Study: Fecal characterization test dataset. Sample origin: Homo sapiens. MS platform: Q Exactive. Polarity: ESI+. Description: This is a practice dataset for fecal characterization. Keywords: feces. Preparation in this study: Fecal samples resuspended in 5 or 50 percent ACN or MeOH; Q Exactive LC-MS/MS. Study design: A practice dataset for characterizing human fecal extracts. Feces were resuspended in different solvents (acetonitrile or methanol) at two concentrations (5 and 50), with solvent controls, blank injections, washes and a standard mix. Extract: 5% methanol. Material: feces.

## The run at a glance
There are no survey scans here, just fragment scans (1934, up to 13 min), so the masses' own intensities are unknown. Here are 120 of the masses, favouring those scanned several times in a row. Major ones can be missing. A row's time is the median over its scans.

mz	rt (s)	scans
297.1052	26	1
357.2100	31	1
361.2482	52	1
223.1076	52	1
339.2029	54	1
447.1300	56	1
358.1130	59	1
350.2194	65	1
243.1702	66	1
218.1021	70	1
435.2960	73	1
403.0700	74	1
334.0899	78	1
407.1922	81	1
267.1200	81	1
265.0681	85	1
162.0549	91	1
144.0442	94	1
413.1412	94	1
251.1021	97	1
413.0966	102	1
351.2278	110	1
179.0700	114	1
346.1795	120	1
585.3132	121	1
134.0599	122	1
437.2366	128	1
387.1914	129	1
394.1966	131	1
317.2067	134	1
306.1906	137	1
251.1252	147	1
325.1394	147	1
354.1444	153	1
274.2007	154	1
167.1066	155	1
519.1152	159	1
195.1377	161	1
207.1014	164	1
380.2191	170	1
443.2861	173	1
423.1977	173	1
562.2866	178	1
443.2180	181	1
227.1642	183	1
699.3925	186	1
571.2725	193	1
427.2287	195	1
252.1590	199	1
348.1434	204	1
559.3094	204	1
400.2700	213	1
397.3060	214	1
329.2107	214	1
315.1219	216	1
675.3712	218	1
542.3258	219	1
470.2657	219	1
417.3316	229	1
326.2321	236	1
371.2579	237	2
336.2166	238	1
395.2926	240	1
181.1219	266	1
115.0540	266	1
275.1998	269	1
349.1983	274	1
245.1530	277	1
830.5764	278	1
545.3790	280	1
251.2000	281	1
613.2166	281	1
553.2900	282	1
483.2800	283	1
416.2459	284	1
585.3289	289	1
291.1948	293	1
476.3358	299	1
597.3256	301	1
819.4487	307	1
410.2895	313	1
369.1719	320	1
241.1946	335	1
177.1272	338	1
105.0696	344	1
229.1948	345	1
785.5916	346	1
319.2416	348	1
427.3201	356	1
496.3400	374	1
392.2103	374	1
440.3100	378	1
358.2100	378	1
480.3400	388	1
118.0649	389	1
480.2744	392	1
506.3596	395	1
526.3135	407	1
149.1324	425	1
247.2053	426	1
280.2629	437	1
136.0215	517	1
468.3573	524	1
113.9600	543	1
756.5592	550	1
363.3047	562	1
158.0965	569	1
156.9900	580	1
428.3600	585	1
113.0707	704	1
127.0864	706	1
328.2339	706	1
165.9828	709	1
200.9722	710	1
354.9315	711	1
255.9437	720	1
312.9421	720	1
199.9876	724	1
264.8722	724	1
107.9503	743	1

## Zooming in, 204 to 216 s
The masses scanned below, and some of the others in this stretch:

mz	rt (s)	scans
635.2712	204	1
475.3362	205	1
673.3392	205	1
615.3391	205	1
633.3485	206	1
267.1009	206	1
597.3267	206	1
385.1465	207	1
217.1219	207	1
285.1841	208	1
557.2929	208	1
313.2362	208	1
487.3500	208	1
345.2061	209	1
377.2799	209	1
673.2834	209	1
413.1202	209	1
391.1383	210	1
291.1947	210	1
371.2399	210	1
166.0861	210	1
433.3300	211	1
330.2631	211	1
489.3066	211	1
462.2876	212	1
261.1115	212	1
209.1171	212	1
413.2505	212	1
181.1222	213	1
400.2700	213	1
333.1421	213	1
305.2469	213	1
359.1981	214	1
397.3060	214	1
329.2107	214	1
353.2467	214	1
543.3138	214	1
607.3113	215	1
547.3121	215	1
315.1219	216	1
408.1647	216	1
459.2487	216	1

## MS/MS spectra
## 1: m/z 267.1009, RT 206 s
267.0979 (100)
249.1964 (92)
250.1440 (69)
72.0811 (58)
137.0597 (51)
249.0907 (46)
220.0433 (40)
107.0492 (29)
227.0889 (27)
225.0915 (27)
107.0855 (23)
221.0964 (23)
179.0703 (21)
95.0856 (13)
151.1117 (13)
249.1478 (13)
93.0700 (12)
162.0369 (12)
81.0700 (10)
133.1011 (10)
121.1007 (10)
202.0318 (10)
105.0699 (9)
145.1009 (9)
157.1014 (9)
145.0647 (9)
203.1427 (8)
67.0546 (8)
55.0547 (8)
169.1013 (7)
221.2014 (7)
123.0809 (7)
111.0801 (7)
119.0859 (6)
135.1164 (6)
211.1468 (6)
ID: Composition C17H15O3+; not identified further. A better scan would help confirm this.

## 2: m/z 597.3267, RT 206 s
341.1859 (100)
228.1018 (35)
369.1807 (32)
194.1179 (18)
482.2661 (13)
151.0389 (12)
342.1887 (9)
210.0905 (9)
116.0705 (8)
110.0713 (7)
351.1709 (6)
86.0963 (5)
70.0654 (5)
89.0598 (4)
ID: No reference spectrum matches. No confident formula. Small ions: 116.0705 C5H10NO2+, 110.0713 C5H8N3+, 86.0963 C5H12N+.

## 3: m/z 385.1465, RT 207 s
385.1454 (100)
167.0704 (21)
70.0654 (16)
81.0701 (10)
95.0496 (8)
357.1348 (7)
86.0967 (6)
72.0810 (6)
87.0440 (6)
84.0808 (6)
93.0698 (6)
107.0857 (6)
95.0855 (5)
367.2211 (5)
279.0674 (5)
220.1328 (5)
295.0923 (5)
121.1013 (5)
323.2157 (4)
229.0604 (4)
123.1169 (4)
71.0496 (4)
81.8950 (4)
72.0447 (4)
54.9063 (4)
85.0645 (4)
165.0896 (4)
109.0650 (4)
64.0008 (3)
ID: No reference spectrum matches. No confident formula. Small ions: 167.0704 C9H11O3+, 123.1169 C9H15+, 121.1013 C9H13+, 109.0650 C7H9O+, 107.0857 C8H11+, 95.0855 C7H11+, 95.0496 C6H7O+, 93.0698 C7H9+, 87.0440 C4H7O2+, 86.0967 C5H12N+, 85.0645 C5H9O+, 84.0808 C5H10N+, 81.0701 C6H9+, 72.0810 C4H10N+, 72.0447 C3H6NO+, 71.0496 C4H7O+, 70.0654 C4H8N+.

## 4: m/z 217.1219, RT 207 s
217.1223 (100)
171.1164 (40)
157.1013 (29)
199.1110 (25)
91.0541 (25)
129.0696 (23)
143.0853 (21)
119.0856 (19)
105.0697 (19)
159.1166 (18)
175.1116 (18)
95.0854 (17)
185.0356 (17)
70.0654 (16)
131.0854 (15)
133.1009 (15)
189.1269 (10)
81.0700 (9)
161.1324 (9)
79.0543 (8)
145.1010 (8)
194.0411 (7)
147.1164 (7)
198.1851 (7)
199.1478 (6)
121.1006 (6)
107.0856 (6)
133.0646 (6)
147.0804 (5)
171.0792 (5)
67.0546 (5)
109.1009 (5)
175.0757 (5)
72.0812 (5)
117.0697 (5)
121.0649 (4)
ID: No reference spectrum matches. No confident formula. Precursor loses H2O to 199.1110, C2H2O to 175.1116, CH2O2 to 171.1164, C2H4O2 to 157.1013. Small ions: 171.1164 C13H15+, 161.1324 C12H17+, 159.1166 C12H15+, 157.1013 C12H13+, 147.1164 C11H15+, 145.1010 C11H13+, 143.0853 C11H11+, 133.1009 C10H13+, 131.0854 C10H11+, 129.0696 C10H9+, 121.1006 C9H13+, 121.0649 C8H9O+, 119.0856 C9H11+, 117.0697 C9H9+, 109.1009 C8H13+, 107.0856 C8H11+, 105.0697 C8H9+, 95.0854 C7H11+, 91.0541 C7H7+, 81.0700 C6H9+, 79.0543 C6H7+, 72.0812 C4H10N+, 70.0654 C4H8N+, 67.0546 C5H7+.

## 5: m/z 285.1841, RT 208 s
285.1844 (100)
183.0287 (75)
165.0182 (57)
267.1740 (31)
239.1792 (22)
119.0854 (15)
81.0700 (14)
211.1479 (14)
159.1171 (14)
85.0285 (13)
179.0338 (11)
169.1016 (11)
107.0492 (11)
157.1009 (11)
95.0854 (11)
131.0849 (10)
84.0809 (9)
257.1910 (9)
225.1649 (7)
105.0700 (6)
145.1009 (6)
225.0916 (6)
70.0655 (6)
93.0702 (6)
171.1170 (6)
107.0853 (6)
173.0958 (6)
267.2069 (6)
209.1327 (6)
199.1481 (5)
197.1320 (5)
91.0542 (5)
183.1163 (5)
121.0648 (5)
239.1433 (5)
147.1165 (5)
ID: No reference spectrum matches. No confident formula. Precursor loses H2O to 267.1740, CH2O2 to 239.1792. Small ions: 171.1170 C13H15+, 169.1016 C13H13+, 159.1171 C12H15+, 157.1009 C12H13+, 147.1165 C11H15+, 145.1009 C11H13+, 131.0849 C10H11+, 121.0648 C8H9O+, 119.0854 C9H11+, 107.0853 C8H11+, 107.0492 C7H7O+, 105.0700 C8H9+, 95.0854 C7H11+, 93.0702 C7H9+, 91.0542 C7H7+, 85.0285 C4H5O2+, 84.0809 C5H10N+, 81.0700 C6H9+, 70.0655 C4H8N+.

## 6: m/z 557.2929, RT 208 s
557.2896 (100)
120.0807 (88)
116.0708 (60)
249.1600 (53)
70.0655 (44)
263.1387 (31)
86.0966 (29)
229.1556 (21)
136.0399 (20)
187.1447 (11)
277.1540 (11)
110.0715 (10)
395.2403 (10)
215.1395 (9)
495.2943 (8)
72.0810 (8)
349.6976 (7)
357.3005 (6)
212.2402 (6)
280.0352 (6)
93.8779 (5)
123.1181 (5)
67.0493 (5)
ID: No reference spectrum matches. No confident formula. Precursor loses C6H10O5 to 395.2403. Small ions: 120.0807 C8H10N+, 116.0708 C5H10NO2+, 110.0715 C5H8N3+, 86.0966 C5H12N+, 72.0810 C4H10N+, 70.0655 C4H8N+.

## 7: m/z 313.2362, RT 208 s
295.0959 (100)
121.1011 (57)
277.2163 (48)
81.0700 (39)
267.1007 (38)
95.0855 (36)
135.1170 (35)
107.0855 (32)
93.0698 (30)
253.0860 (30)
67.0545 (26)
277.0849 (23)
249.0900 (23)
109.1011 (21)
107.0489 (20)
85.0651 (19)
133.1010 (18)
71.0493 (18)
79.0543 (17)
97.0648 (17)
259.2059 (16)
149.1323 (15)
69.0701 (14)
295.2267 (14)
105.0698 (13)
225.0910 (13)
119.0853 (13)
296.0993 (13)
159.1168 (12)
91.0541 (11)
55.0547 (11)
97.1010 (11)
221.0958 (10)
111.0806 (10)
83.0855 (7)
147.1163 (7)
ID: Composition C18H33O4+; not identified further. Estimated probability 1.00.
Peak assignments:
  m/z 55.0547 C4H7+
  m/z 67.0545 C5H7+
  m/z 69.0701 C5H9+
  m/z 71.0493 C4H7O+
  m/z 79.0543 C6H7+
  m/z 81.0700 C6H9+
  m/z 83.0855 C6H11+
  m/z 85.0651 C5H9O+
  m/z 91.0541 C7H7+
  m/z 93.0698 C7H9+
  m/z 95.0855 C7H11+
  m/z 97.0648 C6H9O+
  m/z 97.1010 C7H13+
  m/z 105.0698 C8H9+
  m/z 107.0489 C7H7O+
  m/z 107.0855 C8H11+
  m/z 109.1011 C8H13+
  m/z 111.0806 C7H11O+
  m/z 119.0853 C9H11+
  m/z 121.1011 C9H13+
  m/z 133.1010 C10H13+
  m/z 135.1170 C10H15+
  m/z 147.1163 C11H15+
  m/z 149.1323 C11H17+
  m/z 159.1168 C12H15+
  m/z 259.2059 C18H27O+
  m/z 277.2163 C18H29O2+
  m/z 295.2267 C18H31O3+

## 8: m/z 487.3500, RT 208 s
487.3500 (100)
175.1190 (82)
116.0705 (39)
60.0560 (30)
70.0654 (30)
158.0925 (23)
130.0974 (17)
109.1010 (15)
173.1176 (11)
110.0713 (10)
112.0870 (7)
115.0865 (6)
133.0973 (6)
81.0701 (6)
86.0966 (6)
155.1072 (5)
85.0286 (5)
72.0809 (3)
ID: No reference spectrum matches. No confident formula. Small ions: 173.1176 C9H17O3+, 158.0925 C6H12N3O2+, 155.1072 C9H15O2+, 133.0973 C5H13N2O2+, 130.0974 C5H12N3O+, 116.0705 C5H10NO2+, 115.0865 C5H11N2O+, 112.0870 C5H10N3+, 110.0713 C5H8N3+, 109.1010 C8H13+, 86.0966 C5H12N+, 85.0286 C4H5O2+, 81.0701 C6H9+, 70.0654 C4H8N+.

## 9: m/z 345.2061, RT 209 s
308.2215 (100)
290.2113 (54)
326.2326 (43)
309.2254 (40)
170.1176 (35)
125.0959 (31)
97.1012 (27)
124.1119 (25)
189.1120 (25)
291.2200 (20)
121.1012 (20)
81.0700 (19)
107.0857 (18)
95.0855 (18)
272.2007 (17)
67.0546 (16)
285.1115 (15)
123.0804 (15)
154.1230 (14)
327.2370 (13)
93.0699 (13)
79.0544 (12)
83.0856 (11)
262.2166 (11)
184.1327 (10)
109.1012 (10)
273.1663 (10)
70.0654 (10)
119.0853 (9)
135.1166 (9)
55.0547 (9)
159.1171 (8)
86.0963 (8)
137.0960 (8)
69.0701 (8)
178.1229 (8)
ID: Composition C21H29O4+; not identified further. A better scan would help confirm this.

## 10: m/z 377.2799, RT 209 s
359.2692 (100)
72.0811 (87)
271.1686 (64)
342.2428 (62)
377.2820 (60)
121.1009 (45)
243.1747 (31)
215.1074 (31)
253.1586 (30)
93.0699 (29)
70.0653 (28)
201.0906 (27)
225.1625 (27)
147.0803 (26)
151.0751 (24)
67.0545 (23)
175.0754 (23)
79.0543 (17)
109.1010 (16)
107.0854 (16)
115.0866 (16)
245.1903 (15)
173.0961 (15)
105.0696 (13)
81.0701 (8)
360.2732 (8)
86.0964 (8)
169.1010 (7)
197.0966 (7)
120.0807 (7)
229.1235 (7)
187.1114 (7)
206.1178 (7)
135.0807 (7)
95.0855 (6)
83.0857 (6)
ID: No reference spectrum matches. Tentative formulas, best first: C22H37N2O3+ 0.68. Top candidate: [M+H]+ of C22H36N2O3. Under C22H37N2O3+: assigned ions: 359.2692 C22H35N2O2+, 342.2428 C22H32NO2+, 245.1903 C17H25O+, 243.1747 C17H23O+, 206.1178 C12H16NO2+, 201.0906 C13H13O2+, 197.0966 C14H13O+, 187.1114 C13H15O+, 175.0754 C11H11O2+, 173.0961 C12H13O+, 169.1010 C13H13+, 151.0751 C9H11O2+, 147.0803 C10H11O+, 135.0807 C9H11O+, 121.1009 C9H13+, 120.0807 C8H10N+, 115.0866 C5H11N2O+, 109.1010 C8H13+, 107.0854 C8H11+, 105.0696 C8H9+, 95.0855 C7H11+, 93.0699 C7H9+, 86.0964 C5H12N+, 83.0857 C6H11+, 81.0701 C6H9+, 79.0543 C6H7+, 72.0811 C4H10N+, 70.0653 C4H8N+, 67.0545 C5H7+. Precursor loses H2O to 359.2692, H2O + NH3 to 342.2428.

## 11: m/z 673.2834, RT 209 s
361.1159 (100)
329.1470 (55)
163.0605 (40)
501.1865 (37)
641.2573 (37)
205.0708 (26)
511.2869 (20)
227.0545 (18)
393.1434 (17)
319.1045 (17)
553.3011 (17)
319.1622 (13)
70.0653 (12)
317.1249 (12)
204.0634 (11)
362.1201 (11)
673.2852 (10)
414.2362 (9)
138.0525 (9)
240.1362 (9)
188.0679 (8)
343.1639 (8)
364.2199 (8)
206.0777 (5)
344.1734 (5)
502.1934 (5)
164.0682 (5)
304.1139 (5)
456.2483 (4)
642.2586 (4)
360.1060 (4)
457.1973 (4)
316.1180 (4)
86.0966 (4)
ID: C34H42N4NaO9+; most likely C34H42N4O9 as [M+Na]+. No structure assigned. Estimated probability 0.78.
Ranked candidates for C34H42N4O9 [M+Na]+:
  0.10 COC(=O)C1C(=O)c2c([nH]c(CC3NC(=O)C(C)=C3CCO)c2C)C1c1[nH]c(CC2NC(=O)C(CCO)=C2C)c(C)c1CCC(=O)O (in silico)
  0.90 something else
Peak assignments:
  m/z 70.0653 C4H8N+
  m/z 86.0966 C5H12N+
  m/z 138.0525 C5H9NNaO2+
  m/z 164.0682 C7H11NNaO2+
  m/z 188.0679 C9H11NNaO2+
  m/z 204.0634 C9H11NNaO3+
  m/z 205.0708 C8H13O6+
  m/z 240.1362 C14H19NNaO+
  m/z 304.1139 C11H18N3O7+
  m/z 316.1180 C17H18NO5+
  m/z 329.1470 C16H22N2NaO4+
  m/z 344.1734 C20H23N3NaO+
  m/z 360.1060 C16H19NNaO7+
  m/z 361.1159 C19H18N2NaO4+
  m/z 364.2199 C17H31N3NaO4+
  m/z 414.2362 C21H33N3NaO4+
  m/z 502.1934 C26H29N3NaO6+
  m/z 641.2573 C33H38N4NaO8+
  m/z 673.2852 C34H42N4NaO9+ (precursor)

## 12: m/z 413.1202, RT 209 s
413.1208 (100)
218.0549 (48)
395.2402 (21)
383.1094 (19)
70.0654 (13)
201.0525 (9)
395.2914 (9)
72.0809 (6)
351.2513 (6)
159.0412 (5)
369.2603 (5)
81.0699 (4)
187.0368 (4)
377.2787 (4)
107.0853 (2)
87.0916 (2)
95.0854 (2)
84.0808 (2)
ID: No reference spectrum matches. No confident formula. Precursor loses CH2O to 383.1094. Small ions: 81.0699 C6H9+, 72.0809 C4H10N+, 70.0654 C4H8N+.

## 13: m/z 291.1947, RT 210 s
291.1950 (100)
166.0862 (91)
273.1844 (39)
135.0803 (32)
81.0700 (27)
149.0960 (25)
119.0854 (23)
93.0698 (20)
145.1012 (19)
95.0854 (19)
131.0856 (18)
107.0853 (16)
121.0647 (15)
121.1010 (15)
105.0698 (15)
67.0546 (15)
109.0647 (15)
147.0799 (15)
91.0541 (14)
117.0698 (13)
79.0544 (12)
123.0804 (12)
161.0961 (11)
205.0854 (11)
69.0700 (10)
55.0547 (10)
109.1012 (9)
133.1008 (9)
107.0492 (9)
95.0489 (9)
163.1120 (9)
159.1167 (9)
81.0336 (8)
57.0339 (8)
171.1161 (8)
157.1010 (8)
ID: Composition C18H27O3+; not identified further. Estimated probability 1.00.
Peak assignments:
  m/z 55.0547 C4H7+
  m/z 57.0339 C3H5O+
  m/z 67.0546 C5H7+
  m/z 69.0700 C5H9+
  m/z 79.0544 C6H7+
  m/z 81.0336 C5H5O+
  m/z 81.0700 C6H9+
  m/z 91.0541 C7H7+
  m/z 93.0698 C7H9+
  m/z 95.0489 C6H7O+
  m/z 95.0854 C7H11+
  m/z 105.0698 C8H9+
  m/z 107.0492 C7H7O+
  m/z 107.0853 C8H11+
  m/z 109.0647 C7H9O+
  m/z 109.1012 C8H13+
  m/z 117.0698 C9H9+
  m/z 119.0854 C9H11+
  m/z 121.0647 C8H9O+
  m/z 121.1010 C9H13+
  m/z 123.0804 C8H11O+
  m/z 131.0856 C10H11+
  m/z 133.1008 C10H13+
  m/z 135.0803 C9H11O+
  m/z 145.1012 C11H13+
  m/z 147.0799 C10H11O+
  m/z 149.0960 C10H13O+
  m/z 157.1010 C12H13+
  m/z 159.1167 C12H15+
  m/z 161.0961 C11H13O+
  m/z 163.1120 C11H15O+
  m/z 171.1161 C13H15+
  m/z 205.0854 C12H13O3+
  m/z 273.1844 C18H25O2+
  m/z 291.1950 C18H27O3+ (precursor)

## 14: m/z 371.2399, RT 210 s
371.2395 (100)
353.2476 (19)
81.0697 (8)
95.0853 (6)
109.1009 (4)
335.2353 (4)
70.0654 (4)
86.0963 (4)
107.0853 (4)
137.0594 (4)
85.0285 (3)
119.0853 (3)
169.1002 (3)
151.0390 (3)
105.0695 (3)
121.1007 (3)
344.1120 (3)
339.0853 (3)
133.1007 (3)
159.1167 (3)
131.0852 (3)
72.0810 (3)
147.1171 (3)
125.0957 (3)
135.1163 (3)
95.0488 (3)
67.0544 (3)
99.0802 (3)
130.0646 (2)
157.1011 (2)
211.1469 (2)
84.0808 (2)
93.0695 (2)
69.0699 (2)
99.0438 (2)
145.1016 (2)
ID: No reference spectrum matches. No confident formula. Small ions: 159.1167 C12H15+, 157.1011 C12H13+, 147.1171 C11H15+, 145.1016 C11H13+, 135.1163 C10H15+, 133.1007 C10H13+, 131.0852 C10H11+, 130.0646 C9H8N+, 125.0957 C8H13O+, 121.1007 C9H13+, 119.0853 C9H11+, 109.1009 C8H13+, 107.0853 C8H11+, 105.0695 C8H9+, 99.0802 C6H11O+, 99.0438 C5H7O2+, 95.0853 C7H11+, 95.0488 C6H7O+, 93.0695 C7H9+, 86.0963 C5H12N+, 85.0285 C4H5O2+, 84.0808 C5H10N+, 81.0697 C6H9+, 72.0810 C4H10N+, 70.0654 C4H8N+, 69.0699 C5H9+, 67.0544 C5H7+.

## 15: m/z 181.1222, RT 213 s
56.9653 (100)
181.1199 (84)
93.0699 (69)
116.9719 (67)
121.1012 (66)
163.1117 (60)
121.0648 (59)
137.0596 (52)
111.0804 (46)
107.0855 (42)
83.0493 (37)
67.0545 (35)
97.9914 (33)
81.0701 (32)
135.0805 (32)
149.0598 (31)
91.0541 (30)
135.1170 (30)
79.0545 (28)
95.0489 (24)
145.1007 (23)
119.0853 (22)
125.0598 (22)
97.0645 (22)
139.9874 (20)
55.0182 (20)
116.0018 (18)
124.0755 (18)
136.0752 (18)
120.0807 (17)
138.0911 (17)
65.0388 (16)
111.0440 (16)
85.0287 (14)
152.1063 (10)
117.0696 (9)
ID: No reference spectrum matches. No confident formula. Precursor loses H2O to 163.1117, CH2O2 to 135.1170, C2H6O to 135.0805, C2H4O2 to 121.1012. Small ions: 163.1117 C11H15O+, 138.0911 C8H12NO+, 135.1170 C10H15+, 135.0805 C9H11O+, 125.0598 C7H9O2+, 124.0755 C7H10NO+, 121.1012 C9H13+, 121.0648 C8H9O+, 120.0807 C8H10N+, 119.0853 C9H11+, 111.0804 C7H11O+, 111.0440 C6H7O2+, 107.0855 C8H11+, 97.0645 C6H9O+, 95.0489 C6H7O+, 93.0699 C7H9+, 91.0541 C7H7+, 85.0287 C4H5O2+, 83.0493 C5H7O+, 81.0701 C6H9+, 79.0545 C6H7+, 67.0545 C5H7+, 65.0388 C5H5+, 55.0182 C3H3O+.

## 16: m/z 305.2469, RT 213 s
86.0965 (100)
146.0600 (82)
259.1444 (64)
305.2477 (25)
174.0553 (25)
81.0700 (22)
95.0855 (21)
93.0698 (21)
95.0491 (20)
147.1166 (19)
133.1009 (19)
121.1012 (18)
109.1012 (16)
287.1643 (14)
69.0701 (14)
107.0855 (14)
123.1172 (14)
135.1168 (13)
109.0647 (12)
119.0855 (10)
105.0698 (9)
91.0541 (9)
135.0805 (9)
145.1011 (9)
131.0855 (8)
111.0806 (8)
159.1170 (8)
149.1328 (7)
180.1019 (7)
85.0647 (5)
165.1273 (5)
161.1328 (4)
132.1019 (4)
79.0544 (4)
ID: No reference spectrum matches. No confident formula. Small ions: 159.1170 C12H15+, 149.1328 C11H17+, 147.1166 C11H15+, 145.1011 C11H13+, 135.1168 C10H15+, 135.0805 C9H11O+, 133.1009 C10H13+, 131.0855 C10H11+, 123.1172 C9H15+, 121.1012 C9H13+, 119.0855 C9H11+, 111.0806 C7H11O+, 109.1012 C8H13+, 109.0647 C7H9O+, 107.0855 C8H11+, 105.0698 C8H9+, 95.0855 C7H11+, 95.0491 C6H7O+, 93.0698 C7H9+, 91.0541 C7H7+, 86.0965 C5H12N+, 81.0700 C6H9+, 69.0701 C5H9+.

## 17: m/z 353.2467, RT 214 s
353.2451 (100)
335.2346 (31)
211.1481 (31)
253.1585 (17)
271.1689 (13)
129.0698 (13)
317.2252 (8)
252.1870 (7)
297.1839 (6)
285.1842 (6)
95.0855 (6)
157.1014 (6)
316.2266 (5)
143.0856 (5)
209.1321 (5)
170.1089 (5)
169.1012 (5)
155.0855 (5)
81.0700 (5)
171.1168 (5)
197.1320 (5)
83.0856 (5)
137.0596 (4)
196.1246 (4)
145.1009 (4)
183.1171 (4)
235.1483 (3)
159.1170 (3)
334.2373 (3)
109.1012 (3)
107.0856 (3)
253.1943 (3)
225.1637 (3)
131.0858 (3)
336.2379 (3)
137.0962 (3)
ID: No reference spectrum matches. No confident formula. Precursor loses 2 H2O to 317.2252, C4H8 to 297.1839, C5H8 to 285.1842. Small ions: 171.1168 C13H15+, 169.1012 C13H13+, 159.1170 C12H15+, 157.1014 C12H13+, 155.0855 C12H11+, 145.1009 C11H13+, 143.0856 C11H11+, 137.0962 C9H13O+, 131.0858 C10H11+, 129.0698 C10H9+, 109.1012 C8H13+, 107.0856 C8H11+, 95.0855 C7H11+, 83.0856 C6H11+, 81.0700 C6H9+.

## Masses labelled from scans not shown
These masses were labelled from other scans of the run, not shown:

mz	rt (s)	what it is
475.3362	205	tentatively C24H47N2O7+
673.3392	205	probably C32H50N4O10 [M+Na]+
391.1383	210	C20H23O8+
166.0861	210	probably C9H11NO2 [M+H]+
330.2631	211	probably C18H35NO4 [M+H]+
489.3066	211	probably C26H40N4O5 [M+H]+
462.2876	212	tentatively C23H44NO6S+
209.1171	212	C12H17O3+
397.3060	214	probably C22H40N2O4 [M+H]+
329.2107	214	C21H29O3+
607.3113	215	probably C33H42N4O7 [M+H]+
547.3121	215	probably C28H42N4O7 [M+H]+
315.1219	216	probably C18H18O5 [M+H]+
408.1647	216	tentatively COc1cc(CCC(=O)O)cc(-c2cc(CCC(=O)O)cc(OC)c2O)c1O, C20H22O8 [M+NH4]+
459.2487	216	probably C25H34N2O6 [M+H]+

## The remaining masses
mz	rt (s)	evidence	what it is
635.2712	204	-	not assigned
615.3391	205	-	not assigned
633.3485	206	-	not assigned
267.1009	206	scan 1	probably C17H15O3+
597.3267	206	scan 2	not assigned
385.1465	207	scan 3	not assigned
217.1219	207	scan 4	not assigned
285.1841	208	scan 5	not assigned
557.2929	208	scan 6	not assigned
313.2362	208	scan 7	C18H33O4+
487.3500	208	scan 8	not assigned
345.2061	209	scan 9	probably C21H29O4+
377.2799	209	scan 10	not assigned
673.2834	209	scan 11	probably C34H42N4O9 [M+Na]+
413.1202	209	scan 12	not assigned
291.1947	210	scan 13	C18H27O3+
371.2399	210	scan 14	not assigned
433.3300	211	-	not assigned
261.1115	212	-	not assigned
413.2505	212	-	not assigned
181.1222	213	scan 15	not assigned
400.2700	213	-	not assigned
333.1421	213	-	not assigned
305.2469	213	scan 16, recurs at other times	not assigned (perhaps background, or a peak's tail)
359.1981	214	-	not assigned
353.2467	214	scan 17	not assigned
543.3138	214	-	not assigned